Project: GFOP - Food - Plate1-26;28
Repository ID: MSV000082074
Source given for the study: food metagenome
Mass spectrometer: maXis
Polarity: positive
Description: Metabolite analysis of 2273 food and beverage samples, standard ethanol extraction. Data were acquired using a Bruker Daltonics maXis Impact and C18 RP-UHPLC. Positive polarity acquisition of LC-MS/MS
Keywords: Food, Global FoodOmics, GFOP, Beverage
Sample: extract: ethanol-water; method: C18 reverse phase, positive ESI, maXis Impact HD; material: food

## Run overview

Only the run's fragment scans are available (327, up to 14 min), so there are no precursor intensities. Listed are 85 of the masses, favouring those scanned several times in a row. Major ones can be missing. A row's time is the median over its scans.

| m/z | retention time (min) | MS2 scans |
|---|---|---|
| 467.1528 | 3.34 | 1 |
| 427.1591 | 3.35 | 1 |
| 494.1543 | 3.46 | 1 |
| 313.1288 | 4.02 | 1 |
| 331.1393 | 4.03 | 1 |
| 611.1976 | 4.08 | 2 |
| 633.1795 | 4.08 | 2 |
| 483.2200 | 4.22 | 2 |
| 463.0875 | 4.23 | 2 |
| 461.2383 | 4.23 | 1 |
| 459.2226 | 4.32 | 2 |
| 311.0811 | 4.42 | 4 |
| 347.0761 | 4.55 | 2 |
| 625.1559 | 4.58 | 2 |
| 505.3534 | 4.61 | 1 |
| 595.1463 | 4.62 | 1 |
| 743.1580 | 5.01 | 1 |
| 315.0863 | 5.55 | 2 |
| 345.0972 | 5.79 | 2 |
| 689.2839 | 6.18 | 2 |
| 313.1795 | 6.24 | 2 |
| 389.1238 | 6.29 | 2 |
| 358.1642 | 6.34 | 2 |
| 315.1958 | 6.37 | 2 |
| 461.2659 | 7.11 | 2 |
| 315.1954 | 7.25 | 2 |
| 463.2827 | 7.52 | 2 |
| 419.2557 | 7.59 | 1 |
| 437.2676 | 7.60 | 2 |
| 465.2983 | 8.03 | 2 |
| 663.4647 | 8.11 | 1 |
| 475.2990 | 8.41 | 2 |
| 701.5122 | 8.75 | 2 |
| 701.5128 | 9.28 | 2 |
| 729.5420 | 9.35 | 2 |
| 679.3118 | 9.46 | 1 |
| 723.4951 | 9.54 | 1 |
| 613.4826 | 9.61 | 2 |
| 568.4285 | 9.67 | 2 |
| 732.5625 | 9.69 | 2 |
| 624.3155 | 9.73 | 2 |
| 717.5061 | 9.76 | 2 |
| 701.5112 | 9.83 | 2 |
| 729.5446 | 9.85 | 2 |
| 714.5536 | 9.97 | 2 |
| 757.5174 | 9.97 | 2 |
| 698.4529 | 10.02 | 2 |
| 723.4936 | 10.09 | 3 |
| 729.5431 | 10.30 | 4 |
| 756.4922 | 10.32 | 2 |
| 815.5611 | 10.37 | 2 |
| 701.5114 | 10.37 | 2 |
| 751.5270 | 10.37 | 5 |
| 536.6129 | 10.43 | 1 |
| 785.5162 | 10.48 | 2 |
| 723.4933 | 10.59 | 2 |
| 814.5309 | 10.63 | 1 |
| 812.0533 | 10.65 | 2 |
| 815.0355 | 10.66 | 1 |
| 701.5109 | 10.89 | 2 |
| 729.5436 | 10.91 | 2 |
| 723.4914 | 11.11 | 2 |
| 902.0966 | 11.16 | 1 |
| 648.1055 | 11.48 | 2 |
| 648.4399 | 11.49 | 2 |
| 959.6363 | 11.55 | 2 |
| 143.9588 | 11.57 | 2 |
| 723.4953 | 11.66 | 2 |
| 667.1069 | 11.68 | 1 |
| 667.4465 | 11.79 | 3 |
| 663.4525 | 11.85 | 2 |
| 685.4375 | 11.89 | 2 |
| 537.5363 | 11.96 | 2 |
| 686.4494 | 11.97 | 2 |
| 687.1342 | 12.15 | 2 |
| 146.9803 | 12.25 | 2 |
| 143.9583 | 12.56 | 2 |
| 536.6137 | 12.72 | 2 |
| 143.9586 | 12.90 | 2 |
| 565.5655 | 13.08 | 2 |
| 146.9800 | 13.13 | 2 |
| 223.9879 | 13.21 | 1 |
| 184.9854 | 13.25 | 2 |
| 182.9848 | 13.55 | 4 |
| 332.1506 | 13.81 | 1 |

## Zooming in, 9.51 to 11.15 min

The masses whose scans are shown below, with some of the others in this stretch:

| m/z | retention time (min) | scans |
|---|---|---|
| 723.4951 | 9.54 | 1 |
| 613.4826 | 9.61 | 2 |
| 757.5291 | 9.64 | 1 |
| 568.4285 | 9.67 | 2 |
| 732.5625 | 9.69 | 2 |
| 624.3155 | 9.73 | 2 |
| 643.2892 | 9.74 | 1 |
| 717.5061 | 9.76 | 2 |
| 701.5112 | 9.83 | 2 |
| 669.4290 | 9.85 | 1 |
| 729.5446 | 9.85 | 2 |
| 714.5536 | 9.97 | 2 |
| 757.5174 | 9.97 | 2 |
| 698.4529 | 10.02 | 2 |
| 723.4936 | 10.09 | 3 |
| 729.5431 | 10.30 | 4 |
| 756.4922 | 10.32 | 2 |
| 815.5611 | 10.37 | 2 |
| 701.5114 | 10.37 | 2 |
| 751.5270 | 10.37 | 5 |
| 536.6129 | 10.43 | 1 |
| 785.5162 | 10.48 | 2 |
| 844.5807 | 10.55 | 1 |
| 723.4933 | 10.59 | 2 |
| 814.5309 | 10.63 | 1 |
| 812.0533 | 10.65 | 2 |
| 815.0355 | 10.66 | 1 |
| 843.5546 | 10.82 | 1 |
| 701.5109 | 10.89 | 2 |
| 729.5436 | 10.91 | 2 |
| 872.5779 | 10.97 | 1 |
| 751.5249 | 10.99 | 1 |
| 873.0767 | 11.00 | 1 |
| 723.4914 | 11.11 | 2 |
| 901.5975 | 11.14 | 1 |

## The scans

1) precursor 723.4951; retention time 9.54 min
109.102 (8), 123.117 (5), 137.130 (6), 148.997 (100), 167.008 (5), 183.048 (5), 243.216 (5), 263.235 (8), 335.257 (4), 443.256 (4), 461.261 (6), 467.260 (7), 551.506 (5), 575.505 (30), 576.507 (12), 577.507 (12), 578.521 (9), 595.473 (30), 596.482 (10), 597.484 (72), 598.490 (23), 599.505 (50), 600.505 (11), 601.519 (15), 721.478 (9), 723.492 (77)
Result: [M+Na]+ of C39H73O8P; a weak lead is 1-palmitoyl-2-linoleoyl-glycero-3-phosphoethanol, CCCCCC=CCC=CCCCCCCCC(=O)OC(COC(=O)CCCCCCCCCCCCCCC)COP(=O)(O)OCC or something close to it. Class: Glycerophospholipids. Another ion of the same compound would help confirm this.
Assigned peaks:
  723.492 precursor
  601.519 C37H70NaO4+
  551.506 C35H67O4+
  461.261 C21H43NaO7P+
  443.256 C23H40O6P+
  263.235 C16H32NaO+
  167.008 C2H9NaO5P+
  148.997 C2H7NaO4P+
  123.117 C9H15+
  109.102 C8H13+

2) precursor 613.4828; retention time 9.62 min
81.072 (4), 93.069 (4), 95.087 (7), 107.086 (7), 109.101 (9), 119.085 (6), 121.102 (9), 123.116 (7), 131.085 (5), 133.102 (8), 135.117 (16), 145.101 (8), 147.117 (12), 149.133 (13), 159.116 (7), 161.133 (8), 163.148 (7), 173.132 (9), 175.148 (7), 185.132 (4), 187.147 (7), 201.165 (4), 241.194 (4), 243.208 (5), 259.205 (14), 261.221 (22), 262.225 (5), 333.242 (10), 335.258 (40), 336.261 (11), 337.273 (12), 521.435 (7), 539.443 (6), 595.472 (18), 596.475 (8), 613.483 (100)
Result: C39H65O5+; most likely C39H64O5 as [M+H]+. No structure assigned. Class: Glycerolipids.
Assigned peaks:
  613.483 precursor
  595.472 C39H63O4+
  539.443 C36H59O3+
  521.435 C36H57O2+
  337.273 C21H37O3+
  335.258 C21H35O3+
  333.242 C21H33O3+
  261.221 C18H29O+
  259.205 C18H27O+
  241.194 C18H25+
  187.147 C14H19+
  185.132 C14H17+
  175.148 C13H19+
  173.132 C13H17+
  163.148 C12H19+
  161.133 C12H17+
  159.116 C12H15+
  149.133 C11H17+
  147.117 C11H15+
  145.101 C11H13+
  135.117 C10H15+
  133.102 C10H13+
  131.085 C10H11+
  123.116 C9H15+
  121.102 C9H13+
  119.085 C9H11+
  109.101 C8H13+
  107.086 C8H11+
  93.069 C7H9+

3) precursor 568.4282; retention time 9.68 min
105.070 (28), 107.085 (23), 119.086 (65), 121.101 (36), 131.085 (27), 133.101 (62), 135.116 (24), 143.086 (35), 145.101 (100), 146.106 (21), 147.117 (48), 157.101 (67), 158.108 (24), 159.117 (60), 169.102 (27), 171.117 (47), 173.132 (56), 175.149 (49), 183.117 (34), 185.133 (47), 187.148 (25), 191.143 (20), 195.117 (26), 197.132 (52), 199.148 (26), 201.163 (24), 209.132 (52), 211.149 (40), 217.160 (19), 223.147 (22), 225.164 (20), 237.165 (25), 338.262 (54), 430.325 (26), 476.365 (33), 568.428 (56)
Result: Low-mass fragments fit 173.132 C13H17+, 171.117 C13H15+, 169.102 C13H13+, 159.117 C12H15+, 157.101 C12H13+, 147.117 C11H15+, 145.101 C11H13+, 143.086 C11H11+, 133.101 C10H13+, 131.085 C10H11+, 121.101 C9H13+, 119.086 C9H11+, 107.085 C8H11+, 105.070 C8H9+. Tentative formulas, best first: C36H59NO2P+ 0.09. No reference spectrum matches.

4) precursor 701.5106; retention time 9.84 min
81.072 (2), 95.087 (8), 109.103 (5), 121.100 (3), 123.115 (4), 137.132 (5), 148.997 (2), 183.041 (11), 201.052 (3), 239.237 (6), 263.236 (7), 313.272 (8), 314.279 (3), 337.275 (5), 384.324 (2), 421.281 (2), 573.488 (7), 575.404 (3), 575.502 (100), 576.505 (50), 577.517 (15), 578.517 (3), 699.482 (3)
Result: [M+H]+ of C39H73O8P; a weak lead is 1-palmitoyl-2-linoleoyl-glycero-3-phosphoethanol, CCCCCC=CCC=CCCCCCCCC(=O)OC(COC(=O)CCCCCCCCCCCCCCC)COP(=O)(O)OCC or something close to it. Class: Glycerophospholipids.
Assigned peaks:
  577.517 C37H69O4+
  575.502 C37H67O4+
  573.488 C37H65O4+
  337.275 C21H37O3+
  313.272 C19H37O3+
  263.236 C18H31O+
  239.237 C16H31O+
  183.041 C5H12O5P+
  137.132 C10H17+

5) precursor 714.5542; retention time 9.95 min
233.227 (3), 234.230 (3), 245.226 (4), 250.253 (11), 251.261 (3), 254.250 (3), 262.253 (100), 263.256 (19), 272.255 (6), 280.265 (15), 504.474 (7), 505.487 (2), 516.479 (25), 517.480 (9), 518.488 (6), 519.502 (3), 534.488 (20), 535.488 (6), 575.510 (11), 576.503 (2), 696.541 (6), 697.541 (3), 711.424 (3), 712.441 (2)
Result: Tentatively the lipid HexCer 34:2;O3 (C40H75NO9, [M+H]+).
Assigned peaks:
  696.541 C40H74NO8+
  534.488 C34H64NO3+
  516.479 C34H62NO2+
  504.474 C33H62NO2+
  280.265 C18H34NO+
  262.253 C18H32N+
  250.253 C17H32N+

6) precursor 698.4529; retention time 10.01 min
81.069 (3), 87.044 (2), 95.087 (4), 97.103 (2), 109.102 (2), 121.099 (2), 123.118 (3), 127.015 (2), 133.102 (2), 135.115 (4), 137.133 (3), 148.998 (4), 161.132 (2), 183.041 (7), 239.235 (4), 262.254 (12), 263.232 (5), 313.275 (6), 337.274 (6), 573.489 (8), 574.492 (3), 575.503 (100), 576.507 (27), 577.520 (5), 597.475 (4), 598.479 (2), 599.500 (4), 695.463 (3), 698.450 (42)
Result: Best ion formula, uncertain: C41H65NO6P+. Another ion of the same compound would help confirm this.
Assigned peaks:
  698.450 precursor
  575.503 C40H65NO+•
  337.274 C21H37O3+
  313.275 C19H37O3+
  262.254 C18H32N+
  183.041 C5H12O5P+

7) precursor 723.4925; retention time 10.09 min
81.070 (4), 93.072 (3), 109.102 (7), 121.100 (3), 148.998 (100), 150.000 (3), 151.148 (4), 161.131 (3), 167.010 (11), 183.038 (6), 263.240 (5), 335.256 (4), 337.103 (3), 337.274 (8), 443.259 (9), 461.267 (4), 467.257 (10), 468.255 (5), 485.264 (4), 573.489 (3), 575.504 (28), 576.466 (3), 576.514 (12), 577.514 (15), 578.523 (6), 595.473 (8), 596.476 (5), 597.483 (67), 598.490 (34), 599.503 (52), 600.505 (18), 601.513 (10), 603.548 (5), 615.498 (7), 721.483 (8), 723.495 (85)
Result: [M+Na]+ of C39H73O8P; a weak lead is CCCCCC=CCC=CCCCCCCCC(=O)OCC(COP(=O)(O)OCC)OC(=O)CCCCCCCCCCCCCCC or something close to it.
Assigned peaks:
  723.495 precursor
  601.513 C37H70NaO4+
  599.503 C37H68NaO4+
  598.490 C37H67NaO4+•
  576.514 C37H68O4+•
  337.274 C21H37O3+
  151.148 C11H19+
  148.998 C2H7NaO4P+
  81.070 C6H9+

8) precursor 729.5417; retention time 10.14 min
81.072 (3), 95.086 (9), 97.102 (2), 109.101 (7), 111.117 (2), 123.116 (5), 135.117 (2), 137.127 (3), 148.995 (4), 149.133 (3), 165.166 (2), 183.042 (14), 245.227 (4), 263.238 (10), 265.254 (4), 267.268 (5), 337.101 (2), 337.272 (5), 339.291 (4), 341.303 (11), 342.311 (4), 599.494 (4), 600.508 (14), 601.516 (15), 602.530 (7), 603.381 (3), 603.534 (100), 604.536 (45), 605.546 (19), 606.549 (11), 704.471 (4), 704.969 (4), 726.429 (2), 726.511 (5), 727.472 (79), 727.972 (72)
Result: [M+H]+ of C41H77O8P; a weak lead is CCCCCC=CCC=CCCCCCCCC(=O)OC(COC(=O)CCCCCCCCCCCCCCCCC)COP(=O)(O)OCC or something close to it.
Assigned peaks:
  605.546 C39H73O4+
  603.534 C39H71O4+
  601.516 C39H69O4+
  600.508 C39H68O4+•
  341.303 C21H41O3+
  337.272 C21H37O3+
  267.268 C18H35O+
  263.238 C18H31O+
  183.042 C5H12O5P+
  123.116 C9H15+
  109.101 C8H13+
  95.086 C7H11+

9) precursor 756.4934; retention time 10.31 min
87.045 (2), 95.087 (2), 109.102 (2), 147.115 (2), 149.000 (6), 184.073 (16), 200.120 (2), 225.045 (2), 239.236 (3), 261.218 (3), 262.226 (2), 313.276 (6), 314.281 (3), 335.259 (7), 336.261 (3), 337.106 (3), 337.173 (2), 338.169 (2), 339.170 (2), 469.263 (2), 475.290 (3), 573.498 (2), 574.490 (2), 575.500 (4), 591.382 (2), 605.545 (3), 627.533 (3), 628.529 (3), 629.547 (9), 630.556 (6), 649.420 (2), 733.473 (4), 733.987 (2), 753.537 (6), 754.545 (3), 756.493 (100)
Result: Low-mass fragments fit 109.102 C8H13+, 95.087 C7H11+, 87.045 C4H7O2+. Formula: undetermined. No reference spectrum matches.

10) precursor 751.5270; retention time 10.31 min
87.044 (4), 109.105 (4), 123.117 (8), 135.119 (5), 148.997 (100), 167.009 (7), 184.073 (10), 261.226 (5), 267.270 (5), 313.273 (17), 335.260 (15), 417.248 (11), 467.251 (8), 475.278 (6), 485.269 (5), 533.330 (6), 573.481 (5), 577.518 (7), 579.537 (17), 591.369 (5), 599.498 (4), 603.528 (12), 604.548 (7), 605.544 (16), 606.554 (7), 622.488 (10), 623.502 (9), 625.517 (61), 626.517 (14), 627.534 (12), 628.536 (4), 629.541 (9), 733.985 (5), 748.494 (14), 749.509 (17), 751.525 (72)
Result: Elutes with scan 8, and the two masses fit one molecule, C41H77O8P, as [M+H]+ there and [M+Na]+ here. So this ion is probably C41H77NaO8P+.
Assigned peaks:
  751.525 precursor
  627.534 C39H72NaO4+
  579.537 C37H71O4+
  485.269 C25H42O7P+
  467.251 C23H41NaO6P+
  335.260 C21H35O3+
  313.273 C19H37O3+
  267.270 C18H35O+
  148.997 C2H7NaO4P+
  123.117 C9H15+
  87.044 C4H7O2+

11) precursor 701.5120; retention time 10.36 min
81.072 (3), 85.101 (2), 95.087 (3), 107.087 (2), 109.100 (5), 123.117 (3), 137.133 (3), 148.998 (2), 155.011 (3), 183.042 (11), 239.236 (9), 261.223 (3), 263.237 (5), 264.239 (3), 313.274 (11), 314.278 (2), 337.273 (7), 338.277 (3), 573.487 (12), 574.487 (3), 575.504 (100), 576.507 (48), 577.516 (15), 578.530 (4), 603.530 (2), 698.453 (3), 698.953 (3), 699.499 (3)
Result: [M+H]+ of C39H73O8P; a weak lead is 1-palmitoyl-2-linoleoyl-glycero-3-phosphoethanol, CCCCCC=CCC=CCCCCCCCC(=O)OC(COC(=O)CCCCCCCCCCCCCCC)COP(=O)(O)OCC or something close to it.
Assigned peaks:
  577.516 C37H69O4+
  575.504 C37H67O4+
  573.487 C37H65O4+
  337.273 C21H37O3+
  313.274 C19H37O3+
  263.237 C18H31O+
  239.236 C16H31O+
  183.042 C5H12O5P+
  109.100 C8H13+

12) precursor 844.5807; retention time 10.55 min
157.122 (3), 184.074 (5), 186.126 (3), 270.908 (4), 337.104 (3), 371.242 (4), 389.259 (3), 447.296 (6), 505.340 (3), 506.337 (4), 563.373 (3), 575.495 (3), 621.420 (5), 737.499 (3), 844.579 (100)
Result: Best ion formula, uncertain: C49H83NO8P+. This scan alone may not settle the call.
Assigned peaks:
  844.579 precursor
  506.337 C29H49NO4P+
  337.104 C13H22O8P+
  157.122 C9H17O2+

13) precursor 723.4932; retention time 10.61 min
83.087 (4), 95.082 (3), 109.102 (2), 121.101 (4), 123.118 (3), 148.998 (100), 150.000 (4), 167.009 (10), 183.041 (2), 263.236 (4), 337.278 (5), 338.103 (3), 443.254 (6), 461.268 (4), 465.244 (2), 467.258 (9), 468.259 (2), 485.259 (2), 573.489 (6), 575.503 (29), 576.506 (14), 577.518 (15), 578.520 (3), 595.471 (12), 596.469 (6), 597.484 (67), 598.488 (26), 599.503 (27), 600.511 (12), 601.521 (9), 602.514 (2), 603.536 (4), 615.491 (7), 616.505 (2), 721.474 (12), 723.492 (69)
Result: [M+Na]+ of C39H73O8P; a weak lead is CCCCCC=CCC=CCCCCCCCC(=O)OCC(COP(=O)(O)OCC)OC(=O)CCCCCCCCCCCCCCC or something close to it. Class: Glycerophospholipids.
Assigned peaks:
  723.492 precursor
  615.491 C37H69NaO3P+
  599.503 C37H68NaO4+
  461.268 C23H42O7P+
  167.009 C2H9NaO5P+
  148.998 C2H7NaO4P+

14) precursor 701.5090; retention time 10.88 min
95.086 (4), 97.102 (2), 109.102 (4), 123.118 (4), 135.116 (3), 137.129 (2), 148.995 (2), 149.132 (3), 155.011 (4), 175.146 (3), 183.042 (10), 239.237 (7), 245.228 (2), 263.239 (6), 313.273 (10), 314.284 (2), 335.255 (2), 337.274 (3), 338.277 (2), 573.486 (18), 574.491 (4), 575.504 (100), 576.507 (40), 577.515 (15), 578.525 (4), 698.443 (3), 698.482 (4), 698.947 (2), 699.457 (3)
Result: [M+H]+ of C39H73O8P; a weak lead is 1-palmitoyl-2-linoleoyl-glycero-3-phosphoethanol, CCCCCC=CCC=CCCCCCCCC(=O)OC(COC(=O)CCCCCCCCCCCCCCC)COP(=O)(O)OCC or something close to it. Class: Glycerophospholipids.
Assigned peaks:
  577.515 C37H69O4+
  575.504 C37H67O4+
  573.486 C37H65O4+
  313.273 C19H37O3+
  239.237 C16H31O+
  183.042 C5H12O5P+
  155.011 C3H8O5P+

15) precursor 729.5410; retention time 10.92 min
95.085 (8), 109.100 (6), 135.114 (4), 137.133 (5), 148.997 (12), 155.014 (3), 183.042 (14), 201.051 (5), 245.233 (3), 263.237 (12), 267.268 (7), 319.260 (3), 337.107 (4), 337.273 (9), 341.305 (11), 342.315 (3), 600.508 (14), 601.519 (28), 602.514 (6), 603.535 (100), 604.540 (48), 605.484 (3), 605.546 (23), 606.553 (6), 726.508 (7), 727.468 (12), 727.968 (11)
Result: [M+H]+ of C41H77O8P; a weak lead is CCCCCC=CCC=CCCCCCCCC(=O)OC(COC(=O)CCCCCCCCCCCCCCCCC)COP(=O)(O)OCC or something close to it.
Assigned peaks:
  603.535 C39H71O4+
  601.519 C39H69O4+
  600.508 C39H68O4+•
  341.305 C21H41O3+
  337.273 C21H37O3+
  267.268 C18H35O+
  263.237 C18H31O+
  183.042 C5H12O5P+
  137.133 C10H17+
  109.100 C8H13+
  95.085 C7H11+

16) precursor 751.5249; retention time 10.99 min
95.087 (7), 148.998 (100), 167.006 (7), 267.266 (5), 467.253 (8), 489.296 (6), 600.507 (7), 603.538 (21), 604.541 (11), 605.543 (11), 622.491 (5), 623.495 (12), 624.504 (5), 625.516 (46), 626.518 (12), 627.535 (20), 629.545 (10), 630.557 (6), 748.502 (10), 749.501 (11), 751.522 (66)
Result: C41H77NaO8P+; most likely C41H77O8P as [M+Na]+. No structure assigned. Class: Glycerophospholipids.
Assigned peaks:
  751.522 precursor
  629.545 C39H74NaO4+
  627.535 C39H72NaO4+
  603.538 C39H71O4+
  467.253 C23H41NaO6P+
  148.998 C2H7NaO4P+

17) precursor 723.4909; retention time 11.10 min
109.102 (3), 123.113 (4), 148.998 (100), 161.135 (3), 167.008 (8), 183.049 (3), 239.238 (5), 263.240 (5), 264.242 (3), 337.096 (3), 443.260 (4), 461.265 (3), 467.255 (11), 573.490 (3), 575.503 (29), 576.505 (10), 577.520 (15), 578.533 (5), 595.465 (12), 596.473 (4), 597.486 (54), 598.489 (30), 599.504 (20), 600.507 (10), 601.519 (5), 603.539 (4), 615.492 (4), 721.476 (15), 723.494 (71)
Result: [M+Na]+ of C39H73O8P; a weak lead is CCCCCC=CCC=CCCCCCCCC(=O)OCC(COP(=O)(O)OCC)OC(=O)CCCCCCCCCCCCCCC or something close to it. Class: Glycerophospholipids.
Assigned peaks:
  723.494 precursor
  601.519 C37H70NaO4+
  599.504 C37H68NaO4+
  467.255 C23H41NaO6P+
  239.238 C16H31O+
  167.008 C2H9NaO5P+
  148.998 C2H7NaO4P+

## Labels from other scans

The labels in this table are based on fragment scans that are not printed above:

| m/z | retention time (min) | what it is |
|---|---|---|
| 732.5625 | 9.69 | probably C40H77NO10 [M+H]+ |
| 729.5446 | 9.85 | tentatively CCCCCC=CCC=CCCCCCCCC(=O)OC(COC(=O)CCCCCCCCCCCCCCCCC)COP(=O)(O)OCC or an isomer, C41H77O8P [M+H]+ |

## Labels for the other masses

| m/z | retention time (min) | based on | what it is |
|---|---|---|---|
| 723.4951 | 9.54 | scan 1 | tentatively 1-palmitoyl-2-linoleoyl-glycero-3-phosphoethanol or an isomer, C39H73O8P [M+Na]+ |
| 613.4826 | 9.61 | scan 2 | probably C39H64O5 [M+H]+ |
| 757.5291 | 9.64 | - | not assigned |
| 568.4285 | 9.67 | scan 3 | not assigned |
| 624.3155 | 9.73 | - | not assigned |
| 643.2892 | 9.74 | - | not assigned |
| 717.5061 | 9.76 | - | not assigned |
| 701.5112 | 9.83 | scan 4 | tentatively 1-palmitoyl-2-linoleoyl-glycero-3-phosphoethanol or an isomer, C39H73O8P [M+H]+ |
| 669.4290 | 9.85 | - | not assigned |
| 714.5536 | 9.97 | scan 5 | tentatively HexCer 34:2;O3, C40H75NO9 [M+H]+ |
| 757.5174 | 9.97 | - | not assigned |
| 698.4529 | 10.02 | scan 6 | tentatively C41H65NO6P+ |
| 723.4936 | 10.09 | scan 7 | tentatively CCCCCC=CCC=CCCCCCCCC(=O)OCC(COP(=O)(O)OCC)OC(=O)CCCCCCCCCCCCCCC or an isomer, C39H73O8P [M+Na]+ |
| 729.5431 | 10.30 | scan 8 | tentatively CCCCCC=CCC=CCCCCCCCC(=O)OC(COC(=O)CCCCCCCCCCCCCCCCC)COP(=O)(O)OCC or an isomer, C41H77O8P [M+H]+ |
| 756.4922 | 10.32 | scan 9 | not assigned |
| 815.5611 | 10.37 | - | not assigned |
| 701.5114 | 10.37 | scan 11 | tentatively 1-palmitoyl-2-linoleoyl-glycero-3-phosphoethanol or an isomer, C39H73O8P [M+H]+ |
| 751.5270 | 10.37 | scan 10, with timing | probably [M+Na]+ of the molecule that gives 729.5431 (C41H77O8P) |
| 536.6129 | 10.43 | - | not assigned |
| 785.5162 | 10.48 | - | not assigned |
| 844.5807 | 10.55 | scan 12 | tentatively C49H83NO8P+ |
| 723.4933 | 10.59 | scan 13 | tentatively CCCCCC=CCC=CCCCCCCCC(=O)OCC(COP(=O)(O)OCC)OC(=O)CCCCCCCCCCCCCCC or an isomer, C39H73O8P [M+Na]+ |
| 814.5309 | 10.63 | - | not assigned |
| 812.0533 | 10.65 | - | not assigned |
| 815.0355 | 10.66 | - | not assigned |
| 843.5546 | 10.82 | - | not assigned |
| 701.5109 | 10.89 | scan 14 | tentatively 1-palmitoyl-2-linoleoyl-glycero-3-phosphoethanol or an isomer, C39H73O8P [M+H]+ |
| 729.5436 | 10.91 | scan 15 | tentatively CCCCCC=CCC=CCCCCCCCC(=O)OC(COC(=O)CCCCCCCCCCCCCCCCC)COP(=O)(O)OCC or an isomer, C41H77O8P [M+H]+ |
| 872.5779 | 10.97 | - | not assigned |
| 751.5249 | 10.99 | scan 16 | probably C41H77O8P [M+Na]+ |
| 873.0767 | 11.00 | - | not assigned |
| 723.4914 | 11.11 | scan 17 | tentatively CCCCCC=CCC=CCCCCCCCC(=O)OCC(COP(=O)(O)OCC)OC(=O)CCCCCCCCCCCCCCC or an isomer, C39H73O8P [M+Na]+ |
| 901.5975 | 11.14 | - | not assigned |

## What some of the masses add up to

- At 10.30 min, 2 masses probably come from one molecule, tentatively CCCCCC=CCC=CCCCCCCCC(=O)OC(COC(=O)CCCCCCCCCCCCCCCCC)COP(=O)(O)OCC or an isomer (C41H77O8P): 729.5431 [M+H]+ and 751.5270 [M+Na]+.